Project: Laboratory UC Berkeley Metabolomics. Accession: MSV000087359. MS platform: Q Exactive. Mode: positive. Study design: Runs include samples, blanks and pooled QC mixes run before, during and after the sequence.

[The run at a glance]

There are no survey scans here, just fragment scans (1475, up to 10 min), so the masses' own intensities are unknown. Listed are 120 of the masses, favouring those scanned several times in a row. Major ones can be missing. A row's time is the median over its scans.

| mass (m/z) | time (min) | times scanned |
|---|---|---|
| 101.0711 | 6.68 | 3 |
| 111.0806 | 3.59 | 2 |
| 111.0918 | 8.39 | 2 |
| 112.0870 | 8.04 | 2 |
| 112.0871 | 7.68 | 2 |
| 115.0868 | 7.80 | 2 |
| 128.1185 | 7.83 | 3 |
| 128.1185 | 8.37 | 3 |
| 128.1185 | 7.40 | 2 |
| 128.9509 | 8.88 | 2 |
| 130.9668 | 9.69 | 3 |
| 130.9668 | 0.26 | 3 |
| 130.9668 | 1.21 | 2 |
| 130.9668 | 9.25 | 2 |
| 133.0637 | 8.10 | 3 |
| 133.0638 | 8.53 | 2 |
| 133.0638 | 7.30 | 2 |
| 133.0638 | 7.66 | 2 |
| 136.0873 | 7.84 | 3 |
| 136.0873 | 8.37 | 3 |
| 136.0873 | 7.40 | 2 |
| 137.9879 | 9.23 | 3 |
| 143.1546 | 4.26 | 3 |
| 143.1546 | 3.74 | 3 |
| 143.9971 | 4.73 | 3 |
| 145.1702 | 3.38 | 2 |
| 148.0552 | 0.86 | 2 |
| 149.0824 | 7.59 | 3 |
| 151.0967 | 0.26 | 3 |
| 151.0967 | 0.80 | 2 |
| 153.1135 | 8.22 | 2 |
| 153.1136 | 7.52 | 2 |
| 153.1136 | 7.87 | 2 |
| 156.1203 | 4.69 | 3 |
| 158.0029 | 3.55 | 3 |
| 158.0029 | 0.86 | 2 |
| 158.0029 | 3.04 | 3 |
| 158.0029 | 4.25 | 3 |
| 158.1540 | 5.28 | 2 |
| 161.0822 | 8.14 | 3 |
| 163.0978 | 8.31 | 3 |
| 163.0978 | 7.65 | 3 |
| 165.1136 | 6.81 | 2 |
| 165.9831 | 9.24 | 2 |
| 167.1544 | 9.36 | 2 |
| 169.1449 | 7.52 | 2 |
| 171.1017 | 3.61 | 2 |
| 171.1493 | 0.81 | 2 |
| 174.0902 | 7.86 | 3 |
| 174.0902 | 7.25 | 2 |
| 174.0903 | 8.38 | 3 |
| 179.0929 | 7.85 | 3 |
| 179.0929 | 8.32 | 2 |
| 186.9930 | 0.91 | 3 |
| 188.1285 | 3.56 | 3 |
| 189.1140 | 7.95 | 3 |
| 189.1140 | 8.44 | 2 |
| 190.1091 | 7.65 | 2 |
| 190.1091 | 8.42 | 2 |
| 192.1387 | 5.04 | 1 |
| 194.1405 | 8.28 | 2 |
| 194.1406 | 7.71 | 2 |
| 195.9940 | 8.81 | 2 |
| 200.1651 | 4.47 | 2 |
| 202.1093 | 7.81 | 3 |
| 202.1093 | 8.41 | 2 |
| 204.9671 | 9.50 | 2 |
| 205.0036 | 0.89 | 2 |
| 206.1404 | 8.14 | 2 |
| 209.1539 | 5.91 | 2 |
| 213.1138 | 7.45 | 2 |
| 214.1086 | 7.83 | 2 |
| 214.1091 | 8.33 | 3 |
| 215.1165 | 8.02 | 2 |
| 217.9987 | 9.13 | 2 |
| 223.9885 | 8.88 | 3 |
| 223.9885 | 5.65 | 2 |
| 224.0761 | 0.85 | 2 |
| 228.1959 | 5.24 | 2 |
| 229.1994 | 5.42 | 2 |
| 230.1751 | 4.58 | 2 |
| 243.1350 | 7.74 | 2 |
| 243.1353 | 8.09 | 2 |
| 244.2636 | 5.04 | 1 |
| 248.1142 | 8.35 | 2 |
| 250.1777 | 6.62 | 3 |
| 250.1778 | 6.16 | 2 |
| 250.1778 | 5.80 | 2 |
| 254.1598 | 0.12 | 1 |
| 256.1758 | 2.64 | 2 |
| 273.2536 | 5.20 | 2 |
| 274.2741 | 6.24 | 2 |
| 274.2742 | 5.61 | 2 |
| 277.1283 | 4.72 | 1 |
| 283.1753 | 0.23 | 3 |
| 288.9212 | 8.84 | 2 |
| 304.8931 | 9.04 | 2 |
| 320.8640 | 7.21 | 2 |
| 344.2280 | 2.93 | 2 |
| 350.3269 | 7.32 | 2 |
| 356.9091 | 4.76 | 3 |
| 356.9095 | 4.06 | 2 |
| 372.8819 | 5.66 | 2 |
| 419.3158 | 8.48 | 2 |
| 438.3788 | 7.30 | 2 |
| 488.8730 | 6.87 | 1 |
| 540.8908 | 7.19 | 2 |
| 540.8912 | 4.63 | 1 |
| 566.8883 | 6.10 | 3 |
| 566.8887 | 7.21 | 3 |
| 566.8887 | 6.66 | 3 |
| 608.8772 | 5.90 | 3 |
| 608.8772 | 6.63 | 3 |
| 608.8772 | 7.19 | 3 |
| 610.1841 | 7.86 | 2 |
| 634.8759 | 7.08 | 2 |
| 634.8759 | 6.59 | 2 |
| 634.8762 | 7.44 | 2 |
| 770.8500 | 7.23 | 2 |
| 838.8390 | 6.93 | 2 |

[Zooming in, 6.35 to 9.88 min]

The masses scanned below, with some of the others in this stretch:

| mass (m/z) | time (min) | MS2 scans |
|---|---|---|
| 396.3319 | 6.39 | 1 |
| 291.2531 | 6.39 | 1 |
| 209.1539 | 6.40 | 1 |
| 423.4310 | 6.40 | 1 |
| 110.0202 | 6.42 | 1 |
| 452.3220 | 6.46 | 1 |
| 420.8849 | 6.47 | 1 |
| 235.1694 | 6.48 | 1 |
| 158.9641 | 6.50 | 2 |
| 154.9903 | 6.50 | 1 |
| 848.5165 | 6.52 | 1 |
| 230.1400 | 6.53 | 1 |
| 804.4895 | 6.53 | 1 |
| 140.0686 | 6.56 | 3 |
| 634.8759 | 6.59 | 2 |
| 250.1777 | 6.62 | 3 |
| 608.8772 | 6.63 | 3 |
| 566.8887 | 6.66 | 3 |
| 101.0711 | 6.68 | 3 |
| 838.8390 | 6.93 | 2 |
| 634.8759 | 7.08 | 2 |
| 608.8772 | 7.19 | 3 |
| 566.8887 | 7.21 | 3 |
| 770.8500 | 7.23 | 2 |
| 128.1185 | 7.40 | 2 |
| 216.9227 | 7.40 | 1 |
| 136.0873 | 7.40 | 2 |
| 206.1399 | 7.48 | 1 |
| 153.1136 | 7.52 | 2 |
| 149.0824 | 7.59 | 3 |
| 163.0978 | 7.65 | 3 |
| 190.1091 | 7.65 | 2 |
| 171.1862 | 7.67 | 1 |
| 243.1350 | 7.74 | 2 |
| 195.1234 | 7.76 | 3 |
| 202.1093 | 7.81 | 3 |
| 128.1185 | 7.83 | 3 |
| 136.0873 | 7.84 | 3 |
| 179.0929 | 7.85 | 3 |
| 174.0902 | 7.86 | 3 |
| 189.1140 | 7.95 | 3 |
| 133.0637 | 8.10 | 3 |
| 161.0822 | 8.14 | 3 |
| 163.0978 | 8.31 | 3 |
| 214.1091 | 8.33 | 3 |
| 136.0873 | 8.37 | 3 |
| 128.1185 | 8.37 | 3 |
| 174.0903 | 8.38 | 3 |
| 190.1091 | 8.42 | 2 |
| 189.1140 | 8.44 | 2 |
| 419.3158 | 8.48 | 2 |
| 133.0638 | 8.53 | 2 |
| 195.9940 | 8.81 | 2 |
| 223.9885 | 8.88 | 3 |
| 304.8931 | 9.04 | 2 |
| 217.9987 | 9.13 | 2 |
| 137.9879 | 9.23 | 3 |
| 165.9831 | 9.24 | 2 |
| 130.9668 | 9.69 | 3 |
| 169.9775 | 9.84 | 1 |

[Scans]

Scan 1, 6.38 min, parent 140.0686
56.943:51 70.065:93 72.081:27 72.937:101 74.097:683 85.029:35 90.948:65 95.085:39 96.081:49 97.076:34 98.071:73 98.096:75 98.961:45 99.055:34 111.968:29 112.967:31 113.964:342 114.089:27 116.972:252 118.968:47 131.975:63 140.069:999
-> By mass alone: 99.055 C4H7N2O+, 98.071 C4H8N3+, 70.065 C4H8N+.

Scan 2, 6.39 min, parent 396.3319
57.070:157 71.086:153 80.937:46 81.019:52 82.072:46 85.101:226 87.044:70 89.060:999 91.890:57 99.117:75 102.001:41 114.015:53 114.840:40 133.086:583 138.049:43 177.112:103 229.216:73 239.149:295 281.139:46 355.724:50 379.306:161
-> Tentatively 2-[2-[2-[2-(2-decoxyethoxy)ethoxy]ethoxy]ethoxy]ethanol, CCCCCCCCCCOCCOCCOCCOCCOCCO or a related isomer (C20H42O6, [M+NH4]+). Class: Organooxygen compounds.
Assigned peaks:
m/z 379.306 C20H43O6+ (loss of NH3)
m/z 239.149 C10H23O6+
m/z 177.112 C8H17O4+
m/z 133.086 C6H13O3+
m/z 99.117 C7H15+
m/z 89.060 C4H9O2+
m/z 87.044 C4H7O2+
m/z 85.101 C6H13+
m/z 71.086 C5H11+
m/z 57.070 C4H9+

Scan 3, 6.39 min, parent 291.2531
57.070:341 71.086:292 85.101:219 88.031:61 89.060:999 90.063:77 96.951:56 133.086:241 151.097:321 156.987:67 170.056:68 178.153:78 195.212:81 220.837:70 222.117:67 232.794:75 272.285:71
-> [M+H]+ of C16H34O4; probably 2-[2-(2-decoxyethoxy)ethoxy]ethanol, CCCCCCCCCCOCCOCCOCCO or a near isomer. Class: Organooxygen compounds.
Assigned peaks:
m/z 195.212 C14H27+
m/z 151.097 C6H15O4+
m/z 85.101 C6H13+
m/z 71.086 C5H11+
m/z 57.070 C4H9+

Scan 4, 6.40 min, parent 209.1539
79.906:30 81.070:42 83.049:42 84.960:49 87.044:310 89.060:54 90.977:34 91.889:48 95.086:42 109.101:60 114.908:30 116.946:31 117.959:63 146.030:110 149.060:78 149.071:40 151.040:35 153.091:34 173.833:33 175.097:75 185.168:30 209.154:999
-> Best ion formula, uncertain: C13H21O2+.
Assigned peaks:
m/z 209.154 C13H21O2+ precursor
m/z 153.091 C9H13O2+ (loss of C4H8)
m/z 109.101 C8H13+
m/z 95.086 C7H11+
m/z 87.044 C4H7O2+
m/z 83.049 C5H7O+
m/z 81.070 C6H9+
Candidates for C13H20O2 [M+H]+, with the chance of each:
CC1C2C=CC(C2)C1(C)C1(C)OCCO1 (0.13)
other (0.87)

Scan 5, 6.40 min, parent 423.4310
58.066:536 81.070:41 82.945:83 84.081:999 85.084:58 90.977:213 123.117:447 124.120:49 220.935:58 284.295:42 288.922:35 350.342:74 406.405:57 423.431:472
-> [M+H]+ of C27H54N2O; probably N-(2,2,6,6-tetramethylpiperidin-4-yl)octadecanamide, CCCCCCCCCCCCCCCCCC(=O)NC1CC(C)(C)NC(C)(C)C1 or a near isomer. Class: Fatty Acyls.
Assigned peaks:
m/z 423.431 C27H55N2O+ precursor
m/z 406.405 C27H52NO+ (loss of NH3)
m/z 350.342 C23H44NO+ (loss of C4H11N)
m/z 284.295 C18H38NO+
m/z 123.117 C9H15+
m/z 84.081 C5H10N+
m/z 81.070 C6H9+
m/z 58.066 C3H8N+

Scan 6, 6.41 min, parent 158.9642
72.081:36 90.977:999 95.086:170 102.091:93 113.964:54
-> Likely salt cluster ion.

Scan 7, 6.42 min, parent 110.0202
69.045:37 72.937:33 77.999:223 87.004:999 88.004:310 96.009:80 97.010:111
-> Likely inorganic or metal-containing ion. This scan alone may not settle the call.

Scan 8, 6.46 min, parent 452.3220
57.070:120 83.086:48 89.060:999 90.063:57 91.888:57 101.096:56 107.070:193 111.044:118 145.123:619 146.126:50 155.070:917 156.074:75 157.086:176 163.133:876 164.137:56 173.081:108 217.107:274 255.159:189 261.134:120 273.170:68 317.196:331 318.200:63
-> [M+NH4]+ of C22H42O8; best candidate, uncertain: Bis[2-(2-butoxyethoxy)ethyl] hexandioate, CCCCOCCOCCOC(=O)CCCCC(=O)OCCOCCOCCCC.
Assigned peaks:
m/z 217.107 C10H17O5+
m/z 173.081 C8H13O4+
m/z 163.133 C8H19O3+
m/z 157.086 C8H13O3+
m/z 155.070 C8H11O3+
m/z 145.123 C8H17O2+
m/z 111.044 C6H7O2+
m/z 107.070 C4H11O3+
m/z 101.096 C6H13O+
m/z 89.060 C4H9O2+
m/z 83.086 C6H11+
m/z 57.070 C4H9+
Candidates for C22H42O8 [M+NH4]+, with the chance of each:
Bis[2-(2-butoxyethoxy)ethyl] hexandioate, CCCCOCCOCCOC(=O)CCCCC(=O)OCCOCCOCCCC (0.70)
bis[2-(2-butoxyethoxy)ethyl] 2-propylpropanedioate, CCCCOCCOCCOC(=O)C(CCC)C(=O)OCCOCCOCCCC (0.03)
other (0.27)

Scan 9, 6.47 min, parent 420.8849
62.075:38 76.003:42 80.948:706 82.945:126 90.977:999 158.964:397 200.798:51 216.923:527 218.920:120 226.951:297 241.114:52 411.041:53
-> Likely inorganic or metal-containing ion.

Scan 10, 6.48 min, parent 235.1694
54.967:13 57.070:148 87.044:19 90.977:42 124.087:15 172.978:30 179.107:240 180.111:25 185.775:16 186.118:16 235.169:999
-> [M+H]+ of C15H22O2, probably 3,5-Ditert-butyl-4-hydroxybenzaldehyde, CC(C)(C)c1cc(C=O)cc(C(C)(C)C)c1O. This scan alone may not settle the call.
Assigned peaks:
m/z 235.169 C15H23O2+ precursor
m/z 179.107 C11H15O2+ (loss of C4H8)
m/z 87.044 C4H7O2+
m/z 57.070 C4H9+
Candidates for C15H22O2 [M+H]+, with the chance of each:
3,5-Ditert-butyl-4-hydroxybenzaldehyde, CC(C)(C)c1cc(C=O)cc(C(C)(C)C)c1O (0.80)
3,5-Di-tert-butylsalicylaldehyde, CC(C)(C)c1cc(C=O)c(O)c(C(C)(C)C)c1 (0.07)
other (0.13)

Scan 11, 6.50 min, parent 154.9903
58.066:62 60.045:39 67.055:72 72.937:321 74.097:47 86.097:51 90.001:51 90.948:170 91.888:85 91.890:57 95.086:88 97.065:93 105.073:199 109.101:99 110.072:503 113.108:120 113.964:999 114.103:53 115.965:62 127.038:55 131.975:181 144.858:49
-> Probably not a sample metabolite as such: iron adduct ion, FeC4H7N2O+.

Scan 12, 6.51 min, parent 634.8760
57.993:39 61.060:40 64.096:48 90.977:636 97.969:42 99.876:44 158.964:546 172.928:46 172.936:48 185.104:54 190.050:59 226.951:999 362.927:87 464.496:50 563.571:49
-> Likely salt cluster ion.

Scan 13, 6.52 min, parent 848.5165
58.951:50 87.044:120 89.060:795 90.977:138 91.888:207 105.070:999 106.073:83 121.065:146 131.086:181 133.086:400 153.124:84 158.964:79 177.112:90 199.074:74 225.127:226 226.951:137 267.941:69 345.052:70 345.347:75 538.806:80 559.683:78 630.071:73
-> Best ion formula, uncertain: C46H74NO13+.
Assigned peaks:
m/z 225.127 C16H17O+
m/z 131.086 C10H11+
m/z 121.065 C8H9O+
m/z 105.070 C8H9+
m/z 87.044 C4H7O2+
Candidates for C46H70O13 [M+NH4]+, with the chance of each:
CC(OCCOCCOCCOCCOCCOCCOCCOCCOCCOCCOCCOCCOc1ccc(C(C)c2ccccc2)cc1)c1ccccc1 (in silico) (0.11)
other (0.89)

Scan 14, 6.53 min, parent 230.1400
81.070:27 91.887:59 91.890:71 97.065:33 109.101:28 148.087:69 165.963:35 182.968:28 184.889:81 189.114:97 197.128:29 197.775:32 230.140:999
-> The ion is C12H16N5+. This scan alone may not settle the call.

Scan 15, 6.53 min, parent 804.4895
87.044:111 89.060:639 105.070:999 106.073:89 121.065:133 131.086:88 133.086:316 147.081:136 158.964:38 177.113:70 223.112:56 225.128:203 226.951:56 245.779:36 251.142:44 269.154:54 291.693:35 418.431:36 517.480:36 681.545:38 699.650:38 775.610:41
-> Likely formula C44H66O12 ([M+NH4]+, ion C44H70NO12+).
Assigned peaks:
m/z 269.154 C18H21O2+
m/z 225.128 C16H17O+
m/z 223.112 C16H15O+
m/z 147.081 C10H11O+
m/z 131.086 C10H11+
m/z 121.065 C8H9O+
m/z 105.070 C8H9+
m/z 87.044 C4H7O2+

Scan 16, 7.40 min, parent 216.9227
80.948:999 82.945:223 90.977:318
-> Probably not a sample metabolite as such: salt cluster ion, C2O2ClF3Na3+.

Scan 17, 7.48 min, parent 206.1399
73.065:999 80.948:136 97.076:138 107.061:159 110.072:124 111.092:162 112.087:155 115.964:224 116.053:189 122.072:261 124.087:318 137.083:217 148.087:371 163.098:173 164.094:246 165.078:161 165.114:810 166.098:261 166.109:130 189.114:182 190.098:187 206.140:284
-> Best ion formula, uncertain: C10H16N5+. This scan alone may not settle the call.
Assigned peaks:
m/z 206.140 C10H16N5+ precursor
m/z 189.114 C10H13N4+ (loss of NH3)
m/z 166.109 C7H12N5+ (loss of C3H4)
m/z 165.114 C8H13N4+ (loss of C2H3N)
m/z 164.094 C7H10N5+ (loss of C3H6)
m/z 163.098 C8H11N4+ (loss of C2H5N)
m/z 148.087 C8H10N3+ (loss of C2H6N2)
m/z 137.083 C6H9N4+ (loss of C4H7N)
m/z 124.087 C6H10N3+ (loss of C4H6N2)
m/z 122.072 C6H8N3+ (loss of C4H8N2)
m/z 112.087 C5H10N3+ (loss of C5H6N2)
m/z 111.092 C6H11N2+ (loss of C4H5N3)
m/z 110.072 C5H8N3+ (loss of C5H8N2)
m/z 107.061 C6H7N2+ (loss of C4H9N3)
m/z 97.076 C5H9N2+

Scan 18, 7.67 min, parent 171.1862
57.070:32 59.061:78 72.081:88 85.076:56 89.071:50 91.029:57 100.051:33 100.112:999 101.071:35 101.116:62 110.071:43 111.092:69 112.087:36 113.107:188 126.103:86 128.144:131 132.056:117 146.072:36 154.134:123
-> Likely formula C10H22N2 ([M+H]+, ion C10H23N2+).
Assigned peaks:
m/z 128.144 C8H18N+ (loss of C2H5N)
m/z 113.107 C6H13N2+ (loss of C4H10)
m/z 100.112 C6H14N+ (loss of C4H9N)
m/z 85.076 C4H9N2+ (loss of C6H14)
m/z 72.081 C4H10N+ (loss of C6H13N)
m/z 59.061 C2H7N2+

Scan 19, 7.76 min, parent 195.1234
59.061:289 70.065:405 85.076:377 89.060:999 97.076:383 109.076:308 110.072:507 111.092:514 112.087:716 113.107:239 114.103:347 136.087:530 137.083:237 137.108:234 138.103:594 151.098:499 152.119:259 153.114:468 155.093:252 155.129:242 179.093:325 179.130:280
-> Likely formula C9H14N4O ([M+H]+, ion C9H15N4O+). This scan alone may not settle the call.
Assigned peaks:
m/z 179.093 C8H11N4O+ (loss of CH4)
m/z 155.093 C6H11N4O+ (loss of C3H4)
m/z 153.114 C7H13N4+ (loss of C2H2O)
m/z 152.119 C8H14N3+ (loss of HNCO)
m/z 151.098 C7H11N4+ (loss of C2H4O)
m/z 138.103 C7H12N3+ (loss of C2H3NO)
m/z 137.108 C8H13N2+ (loss of CH2N2O)
m/z 137.083 C6H9N4+ (loss of C3H6O)
m/z 136.087 C7H10N3+ (loss of C2H5NO)
m/z 114.103 C5H12N3+ (loss of C4H3NO)
m/z 113.107 C6H13N2+ (loss of C3H2N2O)
m/z 112.087 C5H10N3+ (loss of C4H5NO)
m/z 111.092 C6H11N2+ (loss of C3H4N2O)
m/z 110.072 C5H8N3+ (loss of C4H7NO)
m/z 109.076 C6H9N2+ (loss of C3H6N2O)
m/z 97.076 C5H9N2+ (loss of C4H6N2O)
m/z 85.076 C4H9N2+
m/z 70.065 C4H8N+
m/z 59.061 C2H7N2+

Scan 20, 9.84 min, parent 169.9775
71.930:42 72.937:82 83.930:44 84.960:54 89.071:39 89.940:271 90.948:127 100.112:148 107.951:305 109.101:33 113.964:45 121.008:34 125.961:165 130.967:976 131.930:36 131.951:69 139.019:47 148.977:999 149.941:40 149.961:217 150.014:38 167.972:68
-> Likely inorganic or metal-containing ion.

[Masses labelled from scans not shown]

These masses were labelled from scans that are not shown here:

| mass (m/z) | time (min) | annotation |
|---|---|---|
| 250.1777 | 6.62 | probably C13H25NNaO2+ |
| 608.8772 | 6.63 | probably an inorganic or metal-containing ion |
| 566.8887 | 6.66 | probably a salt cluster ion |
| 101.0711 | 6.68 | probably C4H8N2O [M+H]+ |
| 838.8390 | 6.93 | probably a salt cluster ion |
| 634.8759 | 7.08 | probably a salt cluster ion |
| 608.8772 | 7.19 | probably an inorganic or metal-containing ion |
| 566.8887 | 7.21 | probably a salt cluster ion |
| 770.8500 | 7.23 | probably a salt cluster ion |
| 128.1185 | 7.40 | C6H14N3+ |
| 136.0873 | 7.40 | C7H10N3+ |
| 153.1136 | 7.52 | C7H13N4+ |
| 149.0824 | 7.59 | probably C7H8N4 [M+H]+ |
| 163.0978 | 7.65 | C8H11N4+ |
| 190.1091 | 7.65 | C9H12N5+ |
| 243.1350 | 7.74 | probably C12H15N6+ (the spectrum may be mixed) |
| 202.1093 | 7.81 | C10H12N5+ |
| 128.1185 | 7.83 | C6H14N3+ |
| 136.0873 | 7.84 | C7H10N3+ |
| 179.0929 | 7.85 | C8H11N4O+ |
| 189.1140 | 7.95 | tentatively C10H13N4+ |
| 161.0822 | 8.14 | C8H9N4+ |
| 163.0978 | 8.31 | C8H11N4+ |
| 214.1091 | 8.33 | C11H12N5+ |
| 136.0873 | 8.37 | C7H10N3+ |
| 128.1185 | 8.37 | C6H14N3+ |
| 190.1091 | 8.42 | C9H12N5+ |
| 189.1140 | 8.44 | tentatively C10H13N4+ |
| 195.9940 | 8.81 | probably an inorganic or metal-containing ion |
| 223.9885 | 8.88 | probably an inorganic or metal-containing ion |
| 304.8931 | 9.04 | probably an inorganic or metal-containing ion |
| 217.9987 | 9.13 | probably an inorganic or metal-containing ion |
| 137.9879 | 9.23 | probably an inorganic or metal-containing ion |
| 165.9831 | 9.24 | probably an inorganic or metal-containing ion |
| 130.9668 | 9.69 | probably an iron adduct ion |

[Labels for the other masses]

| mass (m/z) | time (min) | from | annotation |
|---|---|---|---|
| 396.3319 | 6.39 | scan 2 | tentatively 2-[2-[2-[2-(2-decoxyethoxy)ethoxy]ethoxy]ethoxy]ethanol or an isomer, C20H42O6 [M+NH4]+, usually a lab contaminant |
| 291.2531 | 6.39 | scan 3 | likely 2-[2-(2-decoxyethoxy)ethoxy]ethanol or an isomer, C16H34O4 [M+H]+, usually a lab contaminant |
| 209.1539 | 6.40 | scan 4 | tentatively C13H21O2+ |
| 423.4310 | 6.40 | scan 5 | likely N-(2,2,6,6-tetramethylpiperidin-4-yl)octadecanamide or an isomer, C27H54N2O [M+H]+, usually a lab contaminant |
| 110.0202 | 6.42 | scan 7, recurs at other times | probably an inorganic or metal-containing ion (perhaps background, or a peak's tail) |
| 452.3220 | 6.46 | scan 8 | tentatively Bis[2-(2-butoxyethoxy)ethyl] hexandioate, C22H42O8 [M+NH4]+, usually a lab contaminant |
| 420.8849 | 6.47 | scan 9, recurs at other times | probably an inorganic or metal-containing ion (perhaps background, or a peak's tail) |
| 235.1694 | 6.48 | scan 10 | likely 3,5-Ditert-butyl-4-hydroxybenzaldehyde, C15H22O2 [M+H]+, usually a lab contaminant |
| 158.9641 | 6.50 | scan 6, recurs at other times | probably a salt cluster ion (perhaps background, or a peak's tail) |
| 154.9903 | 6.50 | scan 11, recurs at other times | probably an iron adduct ion (perhaps background, or a peak's tail) |
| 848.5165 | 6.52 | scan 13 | tentatively C46H74NO13+, in a PEG-type series, so probably a contaminant |
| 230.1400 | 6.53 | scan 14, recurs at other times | probably C12H16N5+ (perhaps background, or a peak's tail) |
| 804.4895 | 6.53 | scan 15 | probably C44H66O12 [M+NH4]+, in a PEG-type series, so probably a contaminant |
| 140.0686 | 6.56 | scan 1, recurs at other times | unlabelled (perhaps background, or a peak's tail) |
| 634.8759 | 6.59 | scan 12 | probably a salt cluster ion |
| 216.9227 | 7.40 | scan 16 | probably a salt cluster ion |
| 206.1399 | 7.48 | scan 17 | tentatively C10H16N5+ |
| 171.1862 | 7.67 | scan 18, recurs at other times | probably C10H22N2 [M+H]+ (perhaps background, or a peak's tail) |
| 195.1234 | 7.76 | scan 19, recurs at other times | probably C9H14N4O [M+H]+ (perhaps background, or a peak's tail) |
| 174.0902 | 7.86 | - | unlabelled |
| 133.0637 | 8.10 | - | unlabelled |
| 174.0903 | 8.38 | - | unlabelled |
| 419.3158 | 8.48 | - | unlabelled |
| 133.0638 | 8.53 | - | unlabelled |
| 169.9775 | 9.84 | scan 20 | probably an inorganic or metal-containing ion |